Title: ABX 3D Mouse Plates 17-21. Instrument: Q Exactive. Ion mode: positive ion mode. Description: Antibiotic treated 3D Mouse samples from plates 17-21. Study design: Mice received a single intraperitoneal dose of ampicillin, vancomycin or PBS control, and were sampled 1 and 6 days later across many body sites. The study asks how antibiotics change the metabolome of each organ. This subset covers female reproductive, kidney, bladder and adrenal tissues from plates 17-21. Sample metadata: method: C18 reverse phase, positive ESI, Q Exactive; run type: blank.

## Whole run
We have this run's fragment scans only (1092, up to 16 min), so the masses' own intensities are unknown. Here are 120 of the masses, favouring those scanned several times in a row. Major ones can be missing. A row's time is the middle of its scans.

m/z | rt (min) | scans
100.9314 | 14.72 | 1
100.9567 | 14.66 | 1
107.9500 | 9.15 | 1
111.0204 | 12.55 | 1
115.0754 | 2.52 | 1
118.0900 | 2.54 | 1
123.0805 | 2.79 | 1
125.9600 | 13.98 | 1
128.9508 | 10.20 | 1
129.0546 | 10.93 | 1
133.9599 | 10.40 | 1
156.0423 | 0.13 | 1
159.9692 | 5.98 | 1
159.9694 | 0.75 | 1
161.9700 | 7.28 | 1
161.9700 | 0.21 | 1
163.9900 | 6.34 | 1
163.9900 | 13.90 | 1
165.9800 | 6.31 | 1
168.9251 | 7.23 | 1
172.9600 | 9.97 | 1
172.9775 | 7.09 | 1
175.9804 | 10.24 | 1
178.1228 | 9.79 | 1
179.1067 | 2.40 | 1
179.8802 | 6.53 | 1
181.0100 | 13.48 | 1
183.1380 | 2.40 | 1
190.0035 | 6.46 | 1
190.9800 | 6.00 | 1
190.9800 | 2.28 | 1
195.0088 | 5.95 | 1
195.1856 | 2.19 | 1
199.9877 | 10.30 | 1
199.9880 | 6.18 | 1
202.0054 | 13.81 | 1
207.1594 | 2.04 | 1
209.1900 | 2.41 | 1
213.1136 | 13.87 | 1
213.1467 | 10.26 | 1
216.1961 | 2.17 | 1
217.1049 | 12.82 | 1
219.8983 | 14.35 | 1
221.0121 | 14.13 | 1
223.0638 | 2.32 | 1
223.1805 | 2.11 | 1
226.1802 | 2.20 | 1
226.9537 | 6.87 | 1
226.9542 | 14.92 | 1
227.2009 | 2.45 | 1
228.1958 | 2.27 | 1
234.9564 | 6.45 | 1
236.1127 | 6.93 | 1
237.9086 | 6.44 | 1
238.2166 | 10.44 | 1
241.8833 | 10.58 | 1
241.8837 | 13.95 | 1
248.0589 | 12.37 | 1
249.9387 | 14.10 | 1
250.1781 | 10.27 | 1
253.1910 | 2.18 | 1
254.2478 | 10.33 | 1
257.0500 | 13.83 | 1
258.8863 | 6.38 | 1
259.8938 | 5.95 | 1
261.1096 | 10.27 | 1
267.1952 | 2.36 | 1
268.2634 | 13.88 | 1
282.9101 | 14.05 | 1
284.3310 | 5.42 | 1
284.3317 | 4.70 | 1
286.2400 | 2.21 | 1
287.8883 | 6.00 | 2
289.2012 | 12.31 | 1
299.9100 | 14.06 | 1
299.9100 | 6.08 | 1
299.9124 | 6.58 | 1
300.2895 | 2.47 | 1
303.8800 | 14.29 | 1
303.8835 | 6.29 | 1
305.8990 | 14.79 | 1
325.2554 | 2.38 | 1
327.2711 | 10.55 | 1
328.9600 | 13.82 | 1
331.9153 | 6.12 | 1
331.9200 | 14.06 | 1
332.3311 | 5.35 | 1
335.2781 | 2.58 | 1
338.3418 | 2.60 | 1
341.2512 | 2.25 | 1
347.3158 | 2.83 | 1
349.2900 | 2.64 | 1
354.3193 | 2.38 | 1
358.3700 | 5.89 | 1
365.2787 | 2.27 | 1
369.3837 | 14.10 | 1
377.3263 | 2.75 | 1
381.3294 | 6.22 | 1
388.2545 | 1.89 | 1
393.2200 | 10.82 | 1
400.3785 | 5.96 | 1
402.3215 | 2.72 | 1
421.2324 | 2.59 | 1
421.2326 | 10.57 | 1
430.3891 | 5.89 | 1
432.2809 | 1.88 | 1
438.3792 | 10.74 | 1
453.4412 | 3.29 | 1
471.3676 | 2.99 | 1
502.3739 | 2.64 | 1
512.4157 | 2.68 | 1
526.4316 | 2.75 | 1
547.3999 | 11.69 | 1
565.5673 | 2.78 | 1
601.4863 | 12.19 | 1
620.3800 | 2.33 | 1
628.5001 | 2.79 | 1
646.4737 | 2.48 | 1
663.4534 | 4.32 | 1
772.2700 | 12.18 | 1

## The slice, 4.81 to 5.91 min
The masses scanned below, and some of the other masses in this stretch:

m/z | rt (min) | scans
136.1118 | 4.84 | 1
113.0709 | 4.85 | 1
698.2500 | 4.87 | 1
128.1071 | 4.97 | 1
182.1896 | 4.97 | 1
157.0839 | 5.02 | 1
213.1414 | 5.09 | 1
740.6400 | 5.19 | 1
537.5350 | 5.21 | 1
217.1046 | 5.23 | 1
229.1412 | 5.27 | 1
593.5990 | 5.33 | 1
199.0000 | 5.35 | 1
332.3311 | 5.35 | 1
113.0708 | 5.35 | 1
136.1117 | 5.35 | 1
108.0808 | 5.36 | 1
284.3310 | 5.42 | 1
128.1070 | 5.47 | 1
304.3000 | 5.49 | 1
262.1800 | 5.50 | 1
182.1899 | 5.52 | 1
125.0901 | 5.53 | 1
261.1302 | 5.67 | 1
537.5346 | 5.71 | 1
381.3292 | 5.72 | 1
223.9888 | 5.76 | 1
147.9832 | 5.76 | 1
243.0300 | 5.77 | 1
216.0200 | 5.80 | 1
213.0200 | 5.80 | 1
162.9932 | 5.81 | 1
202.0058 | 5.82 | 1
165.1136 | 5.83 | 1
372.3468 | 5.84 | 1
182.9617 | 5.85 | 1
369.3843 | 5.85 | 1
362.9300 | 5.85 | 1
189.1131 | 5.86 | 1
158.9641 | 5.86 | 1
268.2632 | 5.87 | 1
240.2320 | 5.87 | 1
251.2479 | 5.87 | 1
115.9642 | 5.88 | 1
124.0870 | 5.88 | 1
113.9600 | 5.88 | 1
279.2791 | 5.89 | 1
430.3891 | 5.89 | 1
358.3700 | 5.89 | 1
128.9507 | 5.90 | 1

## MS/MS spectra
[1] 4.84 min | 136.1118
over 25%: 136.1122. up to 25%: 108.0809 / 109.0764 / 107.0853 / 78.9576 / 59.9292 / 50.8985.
Ion formula C9H14N+; adduct and structure open.
Peaks: m/z 107.0853 C8H11+ loss of CH3N; m/z 108.0809 C7H10N+ loss of C2H4; m/z 136.1122 C9H14N+ precursor

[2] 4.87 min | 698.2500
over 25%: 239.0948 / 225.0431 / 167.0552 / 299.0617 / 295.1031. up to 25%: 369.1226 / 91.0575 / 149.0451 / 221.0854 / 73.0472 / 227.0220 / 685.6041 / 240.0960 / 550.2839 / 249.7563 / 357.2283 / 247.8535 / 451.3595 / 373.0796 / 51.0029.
Reads as siloxane background ion.

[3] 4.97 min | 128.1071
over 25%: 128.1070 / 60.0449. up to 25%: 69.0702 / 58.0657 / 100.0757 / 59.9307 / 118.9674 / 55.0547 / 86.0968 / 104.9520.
Ion formula C7H14NO+; adduct and structure open.
Peaks: m/z 55.0547 C4H7+ loss of C3H7NO; m/z 58.0657 C3H8N+ loss of C4H6O; m/z 60.0449 C2H6NO+ loss of C5H8; m/z 69.0702 C5H9+ loss of C2H5NO; m/z 100.0757 C5H10NO+ loss of C2H4; m/z 128.1070 C7H14NO+ precursor
Chance of each structure for C7H13NO [M+H]+: N-cyclopentylacetamide, CC(=O)NC1CCCC1, p=9%; 2,4,4-trimethyl-5,6-dihydro-1,3-oxazine, CC1=NC(C)(C)CCO1, p=4%; none of these, p=87%

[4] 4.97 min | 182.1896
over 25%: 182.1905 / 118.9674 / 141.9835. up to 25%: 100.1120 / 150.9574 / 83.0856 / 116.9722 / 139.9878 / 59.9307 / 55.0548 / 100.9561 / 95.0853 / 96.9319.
Ion formula C12H24N+; adduct and structure open. Much of the strong signal is not assigned to this ion.

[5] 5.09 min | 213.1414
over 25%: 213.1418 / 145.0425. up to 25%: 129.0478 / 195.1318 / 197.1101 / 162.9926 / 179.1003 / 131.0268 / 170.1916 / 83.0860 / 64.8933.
Precursor loses H2O to 195.1318. Formula: undetermined. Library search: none.

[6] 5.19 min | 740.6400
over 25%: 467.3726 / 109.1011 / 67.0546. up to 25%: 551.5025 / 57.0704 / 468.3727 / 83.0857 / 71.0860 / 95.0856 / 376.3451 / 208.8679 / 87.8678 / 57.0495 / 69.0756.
Best ion formula, uncertain: C44H86NO7+.
Peaks: m/z 57.0704 C4H9+; m/z 67.0546 C5H7+; m/z 71.0860 C5H11+; m/z 83.0857 C6H11+; m/z 95.0856 C7H11+; m/z 109.1011 C8H13+; m/z 467.3726 C28H51O5+; m/z 551.5025 C35H67O4+ loss of C9H19NO3

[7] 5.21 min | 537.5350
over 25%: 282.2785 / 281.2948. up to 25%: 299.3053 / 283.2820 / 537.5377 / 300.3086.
Likely formula C34H68N2O2 ([M+H]+, ion C34H69N2O2+). Class: Fatty Acyls.
Peaks: m/z 281.2948 C18H37N2+; m/z 282.2785 C18H36NO+; m/z 299.3053 C18H39N2O+; m/z 537.5377 C34H69N2O2+ precursor
Chance of each structure for C34H68N2O2 [M+H]+: N-[2-(hexadecanoylamino)ethyl]hexadecanamide, CCCCCCCCCCCCCCCC(=O)NCCNC(=O)CCCCCCCCCCCCCCC, p=51%; none of these, p=49%

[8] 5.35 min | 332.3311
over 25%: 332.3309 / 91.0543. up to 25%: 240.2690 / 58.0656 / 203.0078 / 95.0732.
Ion formula C23H42N+; adduct and structure open. Class: Benzene and substituted derivatives.
Peaks: m/z 58.0656 C3H8N+; m/z 91.0543 C7H7+; m/z 240.2690 C16H34N+ loss of C7H8; m/z 332.3309 C23H42N+ precursor

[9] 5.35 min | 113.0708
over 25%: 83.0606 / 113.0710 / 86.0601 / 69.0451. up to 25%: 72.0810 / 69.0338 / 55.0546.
Likely formula C5H8N2O ([M+H]+, ion C5H9N2O+).
Peaks: m/z 69.0338 C4H5O+ loss of CH4N2; m/z 69.0451 C3H5N2+ loss of C2H4O; m/z 83.0606 C4H7N2+ loss of CH2O; m/z 86.0601 C4H8NO+ loss of HCN; m/z 113.0710 C5H9N2O+ precursor

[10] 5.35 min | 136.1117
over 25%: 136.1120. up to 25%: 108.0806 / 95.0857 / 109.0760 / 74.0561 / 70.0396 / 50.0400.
Ion formula C9H14N+; adduct and structure open.
Peaks: m/z 95.0857 C7H11+ loss of C2H3N; m/z 108.0806 C7H10N+ loss of C2H4; m/z 136.1120 C9H14N+ precursor

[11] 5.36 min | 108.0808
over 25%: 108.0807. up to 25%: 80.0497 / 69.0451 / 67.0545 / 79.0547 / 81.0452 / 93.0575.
Likely formula C7H9N ([M+H]+, ion C7H10N+).
Peaks: m/z 67.0545 C5H7+ loss of C2H3N; m/z 79.0547 C6H7+ loss of CH3N; m/z 80.0497 C5H6N+ loss of C2H4; m/z 93.0575 C6H7N+•; m/z 108.0807 C7H10N+ precursor
Chance of each structure for C7H9N [M+H]+: 3-ethylpyridine, CCc1cccnc1, p=8%; 2-ethylpyridine, CCc1ccccn1, p=8%; 4-ethylpyridine, CCc1ccncc1, p=6%; none of these, p=78%

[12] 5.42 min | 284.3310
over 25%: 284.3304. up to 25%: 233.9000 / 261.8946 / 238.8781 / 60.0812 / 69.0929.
Ion formula C19H42N+; adduct and structure open.

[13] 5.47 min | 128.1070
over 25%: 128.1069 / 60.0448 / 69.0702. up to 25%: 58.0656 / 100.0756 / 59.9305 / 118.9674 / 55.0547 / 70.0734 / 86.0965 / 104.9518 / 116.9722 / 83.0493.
Ion formula C7H14NO+; adduct and structure open.
Peaks: m/z 55.0547 C4H7+ loss of C3H7NO; m/z 58.0656 C3H8N+ loss of C4H6O; m/z 60.0448 C2H6NO+ loss of C5H8; m/z 69.0702 C5H9+ loss of C2H5NO; m/z 100.0756 C5H10NO+ loss of C2H4; m/z 128.1069 C7H14NO+ precursor
Chance of each structure for C7H13NO [M+H]+: N-cyclopentylacetamide, CC(=O)NC1CCCC1, p=9%; 2,4,4-trimethyl-5,6-dihydro-1,3-oxazine, CC1=NC(C)(C)CCO1, p=4%; none of these, p=87%

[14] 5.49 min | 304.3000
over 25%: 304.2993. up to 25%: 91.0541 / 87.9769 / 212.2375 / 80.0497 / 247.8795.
Ion formula C21H38N+; adduct and structure open. Class: Benzene and substituted derivatives.
Peaks: m/z 80.0497 C5H6N+; m/z 91.0541 C7H7+; m/z 212.2375 C14H30N+ loss of C7H8; m/z 304.2993 C21H38N+ precursor

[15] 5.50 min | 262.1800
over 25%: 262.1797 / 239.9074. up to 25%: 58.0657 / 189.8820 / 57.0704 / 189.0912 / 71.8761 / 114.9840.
Formula: undetermined. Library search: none.

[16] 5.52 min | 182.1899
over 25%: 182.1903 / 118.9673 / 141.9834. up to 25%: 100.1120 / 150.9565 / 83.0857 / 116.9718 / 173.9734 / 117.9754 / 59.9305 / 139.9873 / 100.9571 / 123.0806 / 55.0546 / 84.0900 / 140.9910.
Ion formula C12H24N+; adduct and structure open. Much of the strong signal is not assigned to this ion.

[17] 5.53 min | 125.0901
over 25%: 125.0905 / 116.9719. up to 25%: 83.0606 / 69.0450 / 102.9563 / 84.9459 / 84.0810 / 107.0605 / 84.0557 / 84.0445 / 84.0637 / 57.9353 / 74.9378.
Formula: undetermined. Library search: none.

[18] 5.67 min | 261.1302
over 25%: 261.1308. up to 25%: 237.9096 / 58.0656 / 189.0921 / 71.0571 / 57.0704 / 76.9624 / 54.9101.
Formula: undetermined. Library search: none.

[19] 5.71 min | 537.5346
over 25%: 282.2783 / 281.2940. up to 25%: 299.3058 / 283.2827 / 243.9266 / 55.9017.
Likely formula C34H68N2O2 ([M+H]+, ion C34H69N2O2+). Class: Fatty Acyls.
Peaks: m/z 281.2940 C18H37N2+; m/z 282.2783 C18H36NO+; m/z 299.3058 C18H39N2O+
Chance of each structure for C34H68N2O2 [M+H]+: N-[2-(hexadecanoylamino)ethyl]hexadecanamide, CCCCCCCCCCCCCCCC(=O)NCCNC(=O)CCCCCCCCCCCCCCC, p=51%; none of these, p=49%

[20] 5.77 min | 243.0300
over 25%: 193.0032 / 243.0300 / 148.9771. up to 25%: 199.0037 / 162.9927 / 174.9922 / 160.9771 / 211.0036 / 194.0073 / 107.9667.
Reads as metal adduct ion.

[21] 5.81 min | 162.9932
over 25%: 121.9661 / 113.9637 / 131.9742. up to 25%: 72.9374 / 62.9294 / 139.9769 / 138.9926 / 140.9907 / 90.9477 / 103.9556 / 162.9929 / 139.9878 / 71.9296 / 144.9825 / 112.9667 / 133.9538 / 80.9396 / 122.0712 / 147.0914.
Reads as inorganic or metal-containing ion.

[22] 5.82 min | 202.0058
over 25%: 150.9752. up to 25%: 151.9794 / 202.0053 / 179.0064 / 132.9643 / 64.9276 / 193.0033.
Reads as inorganic or metal-containing ion.

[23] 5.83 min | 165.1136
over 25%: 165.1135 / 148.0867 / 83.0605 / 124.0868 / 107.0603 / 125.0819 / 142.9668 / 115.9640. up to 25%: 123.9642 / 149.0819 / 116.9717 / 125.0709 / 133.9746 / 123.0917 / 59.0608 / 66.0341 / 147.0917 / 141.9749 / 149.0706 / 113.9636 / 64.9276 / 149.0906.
Ion formula C8H13N4+; adduct and structure open.
Peaks: m/z 59.0608 C2H7N2+ loss of C6H6N2; m/z 66.0341 C4H4N+ loss of C4H9N3; m/z 83.0605 C4H7N2+ loss of C4H6N2; m/z 107.0603 C6H7N2+ loss of C2H6N2; m/z 123.0917 C7H11N2+ loss of CH2N2; m/z 124.0868 C6H10N3+ loss of C2H3N; m/z 125.0819 C5H9N4+ loss of C3H4; m/z 148.0867 C8H10N3+ loss of NH3; m/z 149.0819 C7H9N4+ loss of CH4; m/z 165.1135 C8H13N4+ precursor

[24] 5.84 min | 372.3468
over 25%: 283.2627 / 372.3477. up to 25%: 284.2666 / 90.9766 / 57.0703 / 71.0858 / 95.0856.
Likely 2-hexadecanoyloxyethyl-(2-hydroxyethyl)-dimethylazanium, CCCCCCCCCCCCCCCC(=O)OCC[N+](C)(C)CCO or a close isomer (C22H46NO3, [M]+).
Peaks: m/z 283.2627 C18H35O2+ loss of C4H11NO; m/z 372.3477 C22H46NO3+ precursor

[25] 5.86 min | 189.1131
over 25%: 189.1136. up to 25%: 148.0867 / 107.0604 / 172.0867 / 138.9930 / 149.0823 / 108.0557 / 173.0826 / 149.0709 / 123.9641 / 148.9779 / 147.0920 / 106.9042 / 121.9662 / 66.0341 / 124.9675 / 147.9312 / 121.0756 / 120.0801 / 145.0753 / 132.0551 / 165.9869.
Ion formula C10H13N4+; adduct and structure open.
Peaks: m/z 66.0341 C4H4N+ loss of C6H9N3; m/z 107.0604 C6H7N2+ loss of C4H6N2; m/z 108.0557 C5H6N3+ loss of C5H7N; m/z 120.0801 C8H10N+ loss of C2H3N3; m/z 121.0756 C7H9N2+ loss of C3H4N2; m/z 132.0551 C7H6N3+ loss of C3H7N; m/z 145.0753 C9H9N2+ loss of CH4N2; m/z 147.0920 C9H11N2+ loss of CH2N2; m/z 148.0867 C8H10N3+ loss of C2H3N; m/z 149.0823 C7H9N4+ loss of C3H4; m/z 172.0867 C10H10N3+ loss of NH3; m/z 173.0826 C9H9N4+ loss of CH4; m/z 189.1136 C10H13N4+ precursor

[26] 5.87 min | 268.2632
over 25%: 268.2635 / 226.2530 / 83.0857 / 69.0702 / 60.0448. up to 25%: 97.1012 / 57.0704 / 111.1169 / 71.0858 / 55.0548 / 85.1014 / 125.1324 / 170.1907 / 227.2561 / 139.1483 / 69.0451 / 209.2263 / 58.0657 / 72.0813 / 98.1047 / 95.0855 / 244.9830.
Best ion formula, uncertain: C17H34NO+.
Peaks: m/z 55.0548 C4H7+; m/z 57.0704 C4H9+; m/z 60.0448 C2H6NO+; m/z 69.0702 C5H9+ loss of C12H25NO; m/z 71.0858 C5H11+ loss of C12H23NO; m/z 83.0857 C6H11+ loss of C11H23NO; m/z 85.1014 C6H13+ loss of C11H21NO; m/z 97.1012 C7H13+ loss of C10H21NO; m/z 111.1169 C8H15+ loss of C9H19NO; m/z 125.1324 C9H17+ loss of C8H17NO; m/z 139.1483 C10H19+ loss of C7H15NO; m/z 170.1907 C11H24N+ loss of C6H10O; m/z 226.2530 C15H32N+ loss of C2H2O; m/z 268.2635 C17H34NO+ precursor

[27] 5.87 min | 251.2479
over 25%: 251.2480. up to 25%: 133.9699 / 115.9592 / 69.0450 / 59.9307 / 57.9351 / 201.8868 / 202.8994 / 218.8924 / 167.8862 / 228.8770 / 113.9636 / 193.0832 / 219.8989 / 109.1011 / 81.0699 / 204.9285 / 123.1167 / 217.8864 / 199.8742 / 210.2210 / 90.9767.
Formula: undetermined. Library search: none.

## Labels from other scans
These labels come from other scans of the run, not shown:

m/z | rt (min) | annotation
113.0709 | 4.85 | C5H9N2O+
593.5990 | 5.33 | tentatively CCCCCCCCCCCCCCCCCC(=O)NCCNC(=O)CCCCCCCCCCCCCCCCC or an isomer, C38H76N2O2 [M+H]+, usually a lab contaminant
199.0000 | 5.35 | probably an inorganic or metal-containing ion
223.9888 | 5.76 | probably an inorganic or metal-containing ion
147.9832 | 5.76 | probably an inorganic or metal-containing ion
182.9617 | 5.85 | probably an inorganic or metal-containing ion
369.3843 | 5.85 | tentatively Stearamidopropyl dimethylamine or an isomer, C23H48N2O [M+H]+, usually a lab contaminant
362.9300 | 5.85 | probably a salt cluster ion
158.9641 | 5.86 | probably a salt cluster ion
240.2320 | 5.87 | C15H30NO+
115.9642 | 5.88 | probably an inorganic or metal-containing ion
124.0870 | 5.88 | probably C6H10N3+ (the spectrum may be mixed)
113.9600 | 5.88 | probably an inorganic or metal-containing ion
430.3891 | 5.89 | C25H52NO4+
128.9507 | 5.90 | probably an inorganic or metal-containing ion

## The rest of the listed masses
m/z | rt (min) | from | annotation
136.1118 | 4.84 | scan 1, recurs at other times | C9H14N+ (perhaps background, or a peak's tail)
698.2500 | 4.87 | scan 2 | probably a siloxane background ion
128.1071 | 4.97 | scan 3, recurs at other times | C7H14NO+ (perhaps background, or a peak's tail)
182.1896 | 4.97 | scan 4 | probably C12H24N+ (the spectrum may be mixed)
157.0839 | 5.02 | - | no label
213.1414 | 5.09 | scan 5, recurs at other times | no label (perhaps background, or a peak's tail)
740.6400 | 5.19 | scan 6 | tentatively C44H86NO7+
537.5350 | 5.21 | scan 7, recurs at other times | probably C34H68N2O2 [M+H]+ (perhaps background, or a peak's tail)
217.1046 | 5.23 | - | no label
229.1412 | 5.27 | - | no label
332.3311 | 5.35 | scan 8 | C23H42N+
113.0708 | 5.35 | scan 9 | probably C5H8N2O [M+H]+
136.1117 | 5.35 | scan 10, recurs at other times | C9H14N+ (perhaps background, or a peak's tail)
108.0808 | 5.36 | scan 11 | probably C7H9N [M+H]+
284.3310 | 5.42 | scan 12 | probably C19H42N+
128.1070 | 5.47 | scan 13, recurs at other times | C7H14NO+ (perhaps background, or a peak's tail)
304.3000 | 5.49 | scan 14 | C21H38N+
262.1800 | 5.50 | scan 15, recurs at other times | no label (perhaps background, or a peak's tail)
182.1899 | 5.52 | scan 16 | probably C12H24N+ (the spectrum may be mixed)
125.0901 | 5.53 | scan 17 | no label
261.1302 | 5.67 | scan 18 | no label
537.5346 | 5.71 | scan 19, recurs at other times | probably C34H68N2O2 [M+H]+ (perhaps background, or a peak's tail)
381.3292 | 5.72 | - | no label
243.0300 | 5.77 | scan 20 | probably a metal adduct ion
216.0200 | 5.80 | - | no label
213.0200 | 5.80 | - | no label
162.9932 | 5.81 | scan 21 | probably an inorganic or metal-containing ion
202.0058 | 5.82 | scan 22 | probably an inorganic or metal-containing ion
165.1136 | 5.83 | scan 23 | C8H13N4+
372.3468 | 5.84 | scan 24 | likely 2-hexadecanoyloxyethyl-(2-hydroxyethyl)-dimethylazanium or an isomer, C22H46NO3 [M]+
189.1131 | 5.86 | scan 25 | C10H13N4+
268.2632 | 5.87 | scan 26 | tentatively C17H34NO+
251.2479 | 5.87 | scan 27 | no label
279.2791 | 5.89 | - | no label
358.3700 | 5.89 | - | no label